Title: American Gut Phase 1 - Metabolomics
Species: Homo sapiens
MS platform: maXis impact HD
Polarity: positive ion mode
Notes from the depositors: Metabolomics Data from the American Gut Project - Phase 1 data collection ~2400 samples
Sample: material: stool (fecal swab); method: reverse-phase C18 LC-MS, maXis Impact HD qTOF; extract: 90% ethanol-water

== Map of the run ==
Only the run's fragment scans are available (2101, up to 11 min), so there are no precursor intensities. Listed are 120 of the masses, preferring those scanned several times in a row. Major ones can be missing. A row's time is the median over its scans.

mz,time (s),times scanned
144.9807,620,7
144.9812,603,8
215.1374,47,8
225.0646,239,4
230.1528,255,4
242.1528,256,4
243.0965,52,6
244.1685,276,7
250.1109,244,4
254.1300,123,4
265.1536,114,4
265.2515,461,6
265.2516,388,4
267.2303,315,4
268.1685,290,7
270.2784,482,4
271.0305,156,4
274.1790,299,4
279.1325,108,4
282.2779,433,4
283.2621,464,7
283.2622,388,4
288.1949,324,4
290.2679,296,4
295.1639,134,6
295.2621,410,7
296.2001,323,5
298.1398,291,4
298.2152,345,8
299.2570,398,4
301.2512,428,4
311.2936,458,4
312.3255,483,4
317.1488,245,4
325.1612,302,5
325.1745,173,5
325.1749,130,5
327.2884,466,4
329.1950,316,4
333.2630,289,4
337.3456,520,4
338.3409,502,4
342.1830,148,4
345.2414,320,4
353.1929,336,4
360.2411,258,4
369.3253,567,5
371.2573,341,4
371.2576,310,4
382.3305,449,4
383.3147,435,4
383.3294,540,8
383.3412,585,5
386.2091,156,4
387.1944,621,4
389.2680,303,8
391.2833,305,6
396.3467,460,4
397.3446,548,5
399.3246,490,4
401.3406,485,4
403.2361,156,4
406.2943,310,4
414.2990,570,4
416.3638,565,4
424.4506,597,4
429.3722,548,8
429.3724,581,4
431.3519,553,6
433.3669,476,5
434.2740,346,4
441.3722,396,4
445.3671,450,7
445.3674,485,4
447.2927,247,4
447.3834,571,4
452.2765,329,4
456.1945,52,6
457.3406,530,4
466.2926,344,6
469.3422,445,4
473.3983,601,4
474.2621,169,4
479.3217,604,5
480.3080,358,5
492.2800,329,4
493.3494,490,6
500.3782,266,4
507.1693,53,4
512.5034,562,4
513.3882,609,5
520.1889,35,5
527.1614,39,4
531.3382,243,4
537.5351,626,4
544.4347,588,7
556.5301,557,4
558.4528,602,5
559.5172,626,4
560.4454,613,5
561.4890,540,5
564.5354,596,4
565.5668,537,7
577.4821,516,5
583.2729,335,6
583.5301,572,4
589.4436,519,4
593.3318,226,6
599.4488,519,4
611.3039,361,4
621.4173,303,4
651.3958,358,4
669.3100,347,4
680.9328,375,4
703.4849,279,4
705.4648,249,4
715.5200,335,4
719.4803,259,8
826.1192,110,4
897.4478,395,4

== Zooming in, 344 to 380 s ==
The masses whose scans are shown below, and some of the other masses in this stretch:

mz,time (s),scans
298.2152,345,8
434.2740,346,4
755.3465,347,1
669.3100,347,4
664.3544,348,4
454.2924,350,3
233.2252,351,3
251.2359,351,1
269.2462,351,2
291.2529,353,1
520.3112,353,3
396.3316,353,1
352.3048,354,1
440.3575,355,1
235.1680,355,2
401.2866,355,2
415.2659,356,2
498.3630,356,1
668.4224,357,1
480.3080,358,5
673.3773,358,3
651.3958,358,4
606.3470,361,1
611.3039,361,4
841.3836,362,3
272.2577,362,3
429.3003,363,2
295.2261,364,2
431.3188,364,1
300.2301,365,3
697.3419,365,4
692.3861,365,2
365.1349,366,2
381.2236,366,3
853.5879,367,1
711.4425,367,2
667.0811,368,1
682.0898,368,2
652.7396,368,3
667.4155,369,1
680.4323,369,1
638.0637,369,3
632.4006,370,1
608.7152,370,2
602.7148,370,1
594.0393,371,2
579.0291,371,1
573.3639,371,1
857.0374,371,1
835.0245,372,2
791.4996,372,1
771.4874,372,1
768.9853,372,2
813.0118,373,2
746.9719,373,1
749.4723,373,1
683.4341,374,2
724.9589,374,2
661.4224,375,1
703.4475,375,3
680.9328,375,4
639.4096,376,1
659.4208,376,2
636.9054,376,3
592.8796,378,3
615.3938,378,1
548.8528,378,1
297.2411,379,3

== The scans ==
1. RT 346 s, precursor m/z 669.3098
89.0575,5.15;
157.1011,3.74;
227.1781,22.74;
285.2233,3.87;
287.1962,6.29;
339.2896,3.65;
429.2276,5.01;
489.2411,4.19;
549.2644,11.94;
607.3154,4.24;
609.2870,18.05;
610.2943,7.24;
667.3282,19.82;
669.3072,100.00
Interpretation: Tentative composition C31H50NaO14+. (p = 0.71).
Peak formulas, by exact mass:
- 227.1781: C17H23+
- 287.1962: C17H28NaO2+
- 429.2276: C18H37O11+
- 489.2411: C25H38NaO8+ loss of C6H12O6
- 609.2870: C31H45O12+
- 610.2943: C31H46O12+•
- 669.3072: precursor

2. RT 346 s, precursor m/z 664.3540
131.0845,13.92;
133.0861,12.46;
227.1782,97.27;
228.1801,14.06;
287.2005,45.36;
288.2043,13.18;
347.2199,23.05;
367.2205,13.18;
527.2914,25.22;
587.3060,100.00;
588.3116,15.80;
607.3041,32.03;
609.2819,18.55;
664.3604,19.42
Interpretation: Tentative composition C31H54NO14+. This ion alone may not settle the call.

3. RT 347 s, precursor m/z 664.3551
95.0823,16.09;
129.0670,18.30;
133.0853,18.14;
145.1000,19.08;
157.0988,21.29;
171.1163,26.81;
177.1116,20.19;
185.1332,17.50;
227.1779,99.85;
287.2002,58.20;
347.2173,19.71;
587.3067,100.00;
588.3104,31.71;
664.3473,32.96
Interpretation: Tentative composition C28H58NO14S+. This spectrum alone may not be enough to confirm it. (p = 0.53).
Peak formulas, by exact mass:
- 133.0853: C6H13O3+
- 145.1000: C11H13+
- 171.1163: C13H15+
- 177.1116: C8H17O4+
- 227.1779: C17H23+
- 347.2173: C21H31O4+
- 587.3067: C26H51O12S+ loss of C2H7NO2
- 664.3473: precursor

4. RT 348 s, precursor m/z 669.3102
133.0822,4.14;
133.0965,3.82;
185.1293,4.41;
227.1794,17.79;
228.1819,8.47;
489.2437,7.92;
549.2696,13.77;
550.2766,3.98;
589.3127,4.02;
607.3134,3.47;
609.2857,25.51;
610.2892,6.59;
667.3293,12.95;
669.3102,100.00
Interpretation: Precursor loses C2H4O2 to 609.2857, C6H12O6 to 489.2437. Fragments with one fitting formula: 133.0965 C5H13N2O2+.

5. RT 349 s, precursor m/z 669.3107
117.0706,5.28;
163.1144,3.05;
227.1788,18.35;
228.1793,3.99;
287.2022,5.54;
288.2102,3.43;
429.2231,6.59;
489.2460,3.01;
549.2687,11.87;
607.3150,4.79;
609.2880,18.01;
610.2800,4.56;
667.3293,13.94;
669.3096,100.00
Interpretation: Precursor loses C2H4O2 to 609.2880, C6H12O6 to 489.2460.

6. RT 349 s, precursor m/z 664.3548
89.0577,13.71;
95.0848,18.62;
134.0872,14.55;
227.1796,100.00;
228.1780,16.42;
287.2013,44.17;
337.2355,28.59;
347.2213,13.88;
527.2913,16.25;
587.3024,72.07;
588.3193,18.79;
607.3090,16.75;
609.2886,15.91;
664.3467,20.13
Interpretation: Fragments with one fitting formula: 95.0848 C7H11+.

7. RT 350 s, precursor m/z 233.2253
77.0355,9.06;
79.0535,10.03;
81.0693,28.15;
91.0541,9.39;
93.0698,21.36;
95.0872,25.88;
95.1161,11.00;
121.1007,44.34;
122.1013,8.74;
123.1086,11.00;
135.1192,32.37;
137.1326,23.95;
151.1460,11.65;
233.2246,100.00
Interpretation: Composition C17H29+; not identified further. A better scan would help confirm this.

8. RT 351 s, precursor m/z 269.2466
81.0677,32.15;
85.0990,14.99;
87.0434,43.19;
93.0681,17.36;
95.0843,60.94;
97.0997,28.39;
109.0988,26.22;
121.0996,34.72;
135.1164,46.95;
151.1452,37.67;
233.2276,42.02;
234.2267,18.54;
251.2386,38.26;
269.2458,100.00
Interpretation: Composition C17H33O2+; not identified further. A better scan would help confirm this.

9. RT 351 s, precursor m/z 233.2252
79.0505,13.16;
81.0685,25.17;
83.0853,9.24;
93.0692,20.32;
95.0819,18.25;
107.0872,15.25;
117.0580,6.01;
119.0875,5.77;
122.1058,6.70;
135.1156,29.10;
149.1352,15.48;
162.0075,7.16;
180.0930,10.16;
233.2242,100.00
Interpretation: Composition C17H29+; not identified further.

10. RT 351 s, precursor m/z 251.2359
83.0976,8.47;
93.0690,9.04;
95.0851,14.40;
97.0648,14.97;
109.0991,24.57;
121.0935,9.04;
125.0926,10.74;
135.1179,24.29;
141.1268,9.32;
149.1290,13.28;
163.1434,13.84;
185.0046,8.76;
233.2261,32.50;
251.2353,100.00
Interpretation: C17H31O+; most likely C17H30O as [M+H]+. No structure assigned.

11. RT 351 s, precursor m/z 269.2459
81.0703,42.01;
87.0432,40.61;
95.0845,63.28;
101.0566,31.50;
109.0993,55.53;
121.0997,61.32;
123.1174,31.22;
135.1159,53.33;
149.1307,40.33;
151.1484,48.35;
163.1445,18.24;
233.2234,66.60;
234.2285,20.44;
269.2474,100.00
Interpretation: Precursor loses 2 H2O to 233.2234. Fragments with one fitting formula: 95.0845 C7H11+, 87.0432 C4H7O2+.

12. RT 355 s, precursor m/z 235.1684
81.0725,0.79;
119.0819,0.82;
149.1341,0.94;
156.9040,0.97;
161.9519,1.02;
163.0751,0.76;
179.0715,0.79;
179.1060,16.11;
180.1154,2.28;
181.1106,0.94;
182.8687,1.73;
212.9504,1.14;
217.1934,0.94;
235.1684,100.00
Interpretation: C15H23O2+; most likely C15H22O2 as [M+H]+. No structure assigned. (p = 0.93).
Peak formulas, by exact mass:
- 179.1060: C11H15O2+ loss of C4H8
- 235.1684: precursor
Ranked candidates for C15H22O2 [M+H]+:
- CCc1ccc(C(=O)OC(CC)C(C)C)cc1, p=13%
- none of these, p=87%

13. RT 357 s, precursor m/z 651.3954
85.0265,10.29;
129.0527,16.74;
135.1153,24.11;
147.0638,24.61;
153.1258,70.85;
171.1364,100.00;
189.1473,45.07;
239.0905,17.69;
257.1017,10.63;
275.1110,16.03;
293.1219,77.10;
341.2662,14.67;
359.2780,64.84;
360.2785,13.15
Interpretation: C32H59O13+; most likely C32H58O13 as [M+H]+. No structure assigned. (p = 0.98).
Peak formulas, by exact mass:
- 129.0527: C6H9O3+
- 135.1153: C10H15+
- 147.0638: C6H11O4+
- 153.1258: C10H17O+
- 171.1364: C10H19O2+
- 189.1473: C10H21O3+
- 275.1110: C12H19O7+
- 293.1219: C12H21O8+
- 341.2662: C20H37O4+
Ranked candidates for C32H58O13 [M+H]+:
- Rha-Rha-C10-C10, CCCCCCCC(CC(=O)O)OC(=O)CC(CCCCCCC)OC1OC(C)C(O)C(O)C1OC1OC(C)C(O)C(O)C1O, p=49%
- CCCCCCCC(CC(=O)O)OC(=O)CC(CCCCCCC)OC1OC(C)C(O)C(OC2OC(C)C(O)C(O)C2O)C1O, p=8%
- none of these, p=43%

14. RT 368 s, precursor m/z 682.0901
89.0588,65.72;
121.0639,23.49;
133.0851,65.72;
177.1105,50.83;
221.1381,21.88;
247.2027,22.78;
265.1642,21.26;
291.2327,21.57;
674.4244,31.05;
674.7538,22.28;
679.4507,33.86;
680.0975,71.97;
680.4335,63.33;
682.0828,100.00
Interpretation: Fragments with one fitting formula: 133.0851 C6H13O3+, 121.0639 C8H9O+, 89.0588 C4H9O2+. Commonly read as 133.0851 (polyethylene glycol unit), 89.0588 (polyethylene glycol unit), though other structures fit.

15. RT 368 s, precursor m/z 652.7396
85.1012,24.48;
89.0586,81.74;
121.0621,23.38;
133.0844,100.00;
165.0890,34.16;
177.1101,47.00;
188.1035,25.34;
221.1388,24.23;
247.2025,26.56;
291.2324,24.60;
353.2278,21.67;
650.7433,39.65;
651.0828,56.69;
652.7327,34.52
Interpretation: Fragments with one fitting formula: 89.0586 C4H9O2+. Commonly read as 89.0586 (polyethylene glycol unit), though other structures fit.

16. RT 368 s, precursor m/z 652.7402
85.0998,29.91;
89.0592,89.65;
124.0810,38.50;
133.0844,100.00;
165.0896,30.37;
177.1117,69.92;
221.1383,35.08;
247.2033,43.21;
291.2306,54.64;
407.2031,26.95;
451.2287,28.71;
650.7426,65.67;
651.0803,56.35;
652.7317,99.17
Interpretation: Fragments with one fitting formula: 89.0592 C4H9O2+. Commonly read as 89.0592 (polyethylene glycol unit), though other structures fit.

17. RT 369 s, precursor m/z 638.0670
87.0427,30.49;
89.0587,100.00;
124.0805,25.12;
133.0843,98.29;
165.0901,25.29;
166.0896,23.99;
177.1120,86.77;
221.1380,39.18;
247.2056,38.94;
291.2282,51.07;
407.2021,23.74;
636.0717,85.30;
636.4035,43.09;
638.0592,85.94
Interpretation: Fragments with one fitting formula: 165.0901 C10H13O2+, 89.0587 C4H9O2+, 87.0427 C4H7O2+. Commonly read as 89.0587 (polyethylene glycol unit), though other structures fit.

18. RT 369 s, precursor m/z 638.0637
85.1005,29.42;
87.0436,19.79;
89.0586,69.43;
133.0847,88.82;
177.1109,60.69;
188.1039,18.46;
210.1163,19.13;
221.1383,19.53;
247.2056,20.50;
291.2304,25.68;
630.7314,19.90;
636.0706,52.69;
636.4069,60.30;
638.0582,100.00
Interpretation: Fragments with one fitting formula: 133.0847 C6H13O3+, 89.0586 C4H9O2+, 87.0436 C4H7O2+, 85.1005 C6H13+. Commonly read as 133.0847 (polyethylene glycol unit), 89.0586 (polyethylene glycol unit), though other structures fit.

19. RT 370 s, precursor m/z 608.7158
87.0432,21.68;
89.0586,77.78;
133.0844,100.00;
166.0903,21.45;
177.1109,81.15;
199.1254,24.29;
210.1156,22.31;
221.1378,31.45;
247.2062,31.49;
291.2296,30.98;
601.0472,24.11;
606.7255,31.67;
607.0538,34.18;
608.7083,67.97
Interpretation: Fragments with one fitting formula: 89.0586 C4H9O2+, 87.0432 C4H7O2+. Commonly read as 89.0586 (polyethylene glycol unit), though other structures fit.

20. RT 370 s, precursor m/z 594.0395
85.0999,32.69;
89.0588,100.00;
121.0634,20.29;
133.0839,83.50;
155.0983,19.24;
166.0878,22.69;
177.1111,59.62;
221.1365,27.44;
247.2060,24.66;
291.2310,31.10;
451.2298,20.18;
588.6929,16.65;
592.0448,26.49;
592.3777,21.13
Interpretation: Fragments with one fitting formula: 89.0588 C4H9O2+, 85.0999 C6H13+. Commonly read as 89.0588 (polyethylene glycol unit), though other structures fit.

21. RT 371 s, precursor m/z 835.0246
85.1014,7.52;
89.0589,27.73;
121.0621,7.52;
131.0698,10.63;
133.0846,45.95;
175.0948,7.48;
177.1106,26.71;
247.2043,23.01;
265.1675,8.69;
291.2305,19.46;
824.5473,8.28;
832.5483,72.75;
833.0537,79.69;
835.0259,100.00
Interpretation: Fragments with one fitting formula: 133.0846 C6H13O3+, 131.0698 C6H11O3+, 89.0589 C4H9O2+. Commonly read as 133.0846 (polyethylene glycol unit), 89.0589 (polyethylene glycol unit), though other structures fit.

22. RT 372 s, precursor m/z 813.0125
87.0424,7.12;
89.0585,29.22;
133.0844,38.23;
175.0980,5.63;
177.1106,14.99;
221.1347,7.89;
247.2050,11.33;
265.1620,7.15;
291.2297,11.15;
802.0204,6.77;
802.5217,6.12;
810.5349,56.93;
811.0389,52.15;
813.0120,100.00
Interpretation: Fragments with one fitting formula: 89.0585 C4H9O2+. Commonly read as 89.0585 (polyethylene glycol unit), though other structures fit.

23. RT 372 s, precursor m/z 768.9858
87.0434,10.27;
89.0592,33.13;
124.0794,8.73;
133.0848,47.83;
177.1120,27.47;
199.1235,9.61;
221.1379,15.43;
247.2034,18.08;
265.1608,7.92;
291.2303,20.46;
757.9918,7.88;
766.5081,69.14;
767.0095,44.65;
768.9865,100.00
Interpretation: Fragments with one fitting formula: 133.0848 C6H13O3+, 89.0592 C4H9O2+, 87.0434 C4H7O2+. Commonly read as 133.0848 (polyethylene glycol unit), 89.0592 (polyethylene glycol unit), though other structures fit.

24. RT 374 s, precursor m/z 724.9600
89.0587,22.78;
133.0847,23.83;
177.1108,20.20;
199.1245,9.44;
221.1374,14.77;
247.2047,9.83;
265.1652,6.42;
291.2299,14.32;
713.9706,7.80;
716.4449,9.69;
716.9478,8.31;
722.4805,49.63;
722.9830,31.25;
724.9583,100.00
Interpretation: Fragments with one fitting formula: 133.0847 C6H13O3+, 89.0587 C4H9O2+. Commonly read as 133.0847 (polyethylene glycol unit), 89.0587 (polyethylene glycol unit), though other structures fit.

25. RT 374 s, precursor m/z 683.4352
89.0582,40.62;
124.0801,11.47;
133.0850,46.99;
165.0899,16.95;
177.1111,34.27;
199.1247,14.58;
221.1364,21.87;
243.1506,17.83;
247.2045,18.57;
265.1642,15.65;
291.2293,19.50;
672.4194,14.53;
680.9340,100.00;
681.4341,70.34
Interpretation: Tentative composition C37H63O11+. A better scan would help confirm this.

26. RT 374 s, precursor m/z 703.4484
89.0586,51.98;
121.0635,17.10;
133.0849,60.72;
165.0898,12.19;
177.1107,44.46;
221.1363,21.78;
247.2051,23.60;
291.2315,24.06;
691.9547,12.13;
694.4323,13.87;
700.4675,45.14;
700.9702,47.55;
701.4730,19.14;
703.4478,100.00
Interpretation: Fragments with one fitting formula: 133.0849 C6H13O3+, 121.0635 C8H9O+, 89.0586 C4H9O2+. Commonly read as 133.0849 (polyethylene glycol unit), 89.0586 (polyethylene glycol unit), though other structures fit.

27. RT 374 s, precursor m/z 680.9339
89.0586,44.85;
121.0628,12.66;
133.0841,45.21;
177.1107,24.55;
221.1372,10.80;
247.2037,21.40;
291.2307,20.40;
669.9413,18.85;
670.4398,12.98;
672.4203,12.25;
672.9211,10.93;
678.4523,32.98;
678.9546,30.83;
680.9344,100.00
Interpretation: Fragments with one fitting formula: 89.0586 C4H9O2+. Commonly read as 89.0586 (polyethylene glycol unit), though other structures fit.

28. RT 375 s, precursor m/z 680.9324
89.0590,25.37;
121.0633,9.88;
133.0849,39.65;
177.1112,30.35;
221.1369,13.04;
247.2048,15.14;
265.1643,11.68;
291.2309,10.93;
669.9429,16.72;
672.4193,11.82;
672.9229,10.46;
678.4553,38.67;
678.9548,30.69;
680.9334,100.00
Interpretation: Fragments with one fitting formula: 133.0849 C6H13O3+, 89.0590 C4H9O2+. Commonly read as 133.0849 (polyethylene glycol unit), 89.0590 (polyethylene glycol unit), though other structures fit.

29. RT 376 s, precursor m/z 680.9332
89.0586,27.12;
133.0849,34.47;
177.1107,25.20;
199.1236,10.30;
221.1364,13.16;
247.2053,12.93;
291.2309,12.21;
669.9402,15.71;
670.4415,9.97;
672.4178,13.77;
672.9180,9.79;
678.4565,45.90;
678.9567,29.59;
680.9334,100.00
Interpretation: Fragments with one fitting formula: 133.0849 C6H13O3+, 89.0586 C4H9O2+. Commonly read as 133.0849 (polyethylene glycol unit), 89.0586 (polyethylene glycol unit), though other structures fit.

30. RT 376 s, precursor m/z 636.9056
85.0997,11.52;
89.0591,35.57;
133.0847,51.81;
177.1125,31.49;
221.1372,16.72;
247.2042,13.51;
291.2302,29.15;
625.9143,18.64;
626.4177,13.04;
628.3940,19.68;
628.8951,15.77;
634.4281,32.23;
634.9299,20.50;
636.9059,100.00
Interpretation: Fragments with one fitting formula: 133.0847 C6H13O3+, 89.0591 C4H9O2+. Commonly read as 133.0847 (polyethylene glycol unit), 89.0591 (polyethylene glycol unit), though other structures fit.

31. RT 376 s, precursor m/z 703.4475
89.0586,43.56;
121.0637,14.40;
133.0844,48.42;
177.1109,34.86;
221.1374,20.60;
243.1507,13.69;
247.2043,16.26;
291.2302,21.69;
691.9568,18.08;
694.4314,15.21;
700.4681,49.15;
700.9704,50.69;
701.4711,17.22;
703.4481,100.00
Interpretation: Fragments with one fitting formula: 121.0637 C8H9O+, 89.0586 C4H9O2+. Commonly read as 89.0586 (polyethylene glycol unit), though other structures fit.

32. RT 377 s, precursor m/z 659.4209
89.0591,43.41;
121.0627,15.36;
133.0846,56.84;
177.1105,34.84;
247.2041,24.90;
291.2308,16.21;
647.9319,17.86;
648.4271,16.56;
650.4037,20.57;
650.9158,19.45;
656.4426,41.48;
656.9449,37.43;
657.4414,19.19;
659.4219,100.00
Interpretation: Fragments with one fitting formula: 133.0846 C6H13O3+, 89.0591 C4H9O2+. Commonly read as 133.0846 (polyethylene glycol unit), 89.0591 (polyethylene glycol unit), though other structures fit.

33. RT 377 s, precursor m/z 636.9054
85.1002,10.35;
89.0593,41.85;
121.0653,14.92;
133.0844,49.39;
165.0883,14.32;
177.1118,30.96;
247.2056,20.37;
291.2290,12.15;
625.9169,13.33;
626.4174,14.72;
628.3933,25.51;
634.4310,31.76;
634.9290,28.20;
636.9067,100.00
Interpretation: Fragments with one fitting formula: 89.0593 C4H9O2+, 85.1002 C6H13+. Commonly read as 89.0593 (polyethylene glycol unit), though other structures fit.

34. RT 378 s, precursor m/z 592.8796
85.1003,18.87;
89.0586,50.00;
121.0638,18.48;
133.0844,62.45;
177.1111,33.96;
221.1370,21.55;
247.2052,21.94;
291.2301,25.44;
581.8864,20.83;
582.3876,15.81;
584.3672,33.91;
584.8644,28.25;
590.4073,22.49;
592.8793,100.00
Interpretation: Fragments with one fitting formula: 121.0638 C8H9O+, 89.0586 C4H9O2+, 85.1003 C6H13+. Commonly read as 89.0586 (polyethylene glycol unit), though other structures fit.

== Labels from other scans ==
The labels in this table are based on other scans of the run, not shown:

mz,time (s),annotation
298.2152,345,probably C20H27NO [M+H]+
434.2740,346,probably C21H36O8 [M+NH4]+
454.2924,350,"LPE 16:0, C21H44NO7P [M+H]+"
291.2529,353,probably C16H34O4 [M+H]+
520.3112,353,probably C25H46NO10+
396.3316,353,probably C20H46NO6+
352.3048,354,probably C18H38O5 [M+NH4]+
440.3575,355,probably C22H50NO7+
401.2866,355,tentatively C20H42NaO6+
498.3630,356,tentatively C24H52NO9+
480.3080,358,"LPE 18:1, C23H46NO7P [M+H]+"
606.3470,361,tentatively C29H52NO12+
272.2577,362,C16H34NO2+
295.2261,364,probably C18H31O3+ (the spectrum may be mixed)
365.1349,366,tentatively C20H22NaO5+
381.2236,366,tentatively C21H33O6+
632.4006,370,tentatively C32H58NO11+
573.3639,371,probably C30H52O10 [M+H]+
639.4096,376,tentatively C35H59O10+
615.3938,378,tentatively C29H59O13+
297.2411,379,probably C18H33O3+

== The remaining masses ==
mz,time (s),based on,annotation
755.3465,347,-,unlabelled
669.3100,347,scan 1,tentatively C31H50NaO14+
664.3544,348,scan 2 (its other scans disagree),tentatively C31H54NO14+
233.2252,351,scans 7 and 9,probably C17H29+
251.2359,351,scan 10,probably C17H30O [M+H]+
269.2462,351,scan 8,probably C17H33O2+
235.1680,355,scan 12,probably C15H22O2 [M+H]+
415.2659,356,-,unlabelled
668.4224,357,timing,probably [M+NH4]+ of the molecule that gives 651.3958 (C32H58O13)
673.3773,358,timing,probably [M+Na]+ of the molecule that gives 651.3958 (C32H58O13)
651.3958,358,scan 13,probably C32H58O13 [M+H]+
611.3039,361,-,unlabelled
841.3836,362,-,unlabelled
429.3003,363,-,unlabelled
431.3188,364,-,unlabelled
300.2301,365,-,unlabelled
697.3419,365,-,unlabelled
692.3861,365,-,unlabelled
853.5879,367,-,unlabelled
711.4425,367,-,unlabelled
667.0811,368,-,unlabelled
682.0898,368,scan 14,unlabelled
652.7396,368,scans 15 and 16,unlabelled
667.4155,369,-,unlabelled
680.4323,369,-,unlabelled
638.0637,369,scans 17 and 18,unlabelled
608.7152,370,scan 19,unlabelled
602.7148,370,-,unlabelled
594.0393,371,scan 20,unlabelled
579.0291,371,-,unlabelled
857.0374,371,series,"likely an ethoxylated polymer, in a series with steps of C2H4O"
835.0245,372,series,"likely an ethoxylated polymer, in a series with steps of C2H4O"
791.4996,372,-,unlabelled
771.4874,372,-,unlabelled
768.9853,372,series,"likely an ethoxylated polymer, in a series with steps of C2H4O"
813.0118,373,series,"likely an ethoxylated polymer, in a series with steps of C2H4O"
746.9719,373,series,"likely an ethoxylated polymer, in a series with steps of C2H4O"
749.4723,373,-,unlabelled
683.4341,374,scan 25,tentatively C37H63O11+
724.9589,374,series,"likely an ethoxylated polymer, in a series with steps of C2H4O"
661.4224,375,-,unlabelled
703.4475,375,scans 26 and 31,unlabelled
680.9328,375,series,"likely an ethoxylated polymer, in a series with steps of C2H4O"
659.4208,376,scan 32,unlabelled
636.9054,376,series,"likely an ethoxylated polymer, in a series with steps of C2H4O"
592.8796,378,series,"likely an ethoxylated polymer, in a series with steps of C2H4O"
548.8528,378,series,"likely an ethoxylated polymer, in a series with steps of C2H4O"

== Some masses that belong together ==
- At 358 s, 3 masses probably come from one molecule, C32H58O13: 651.3958 [M+H]+, 673.3773 [M+Na]+ and 668.4224 [M+NH4]+.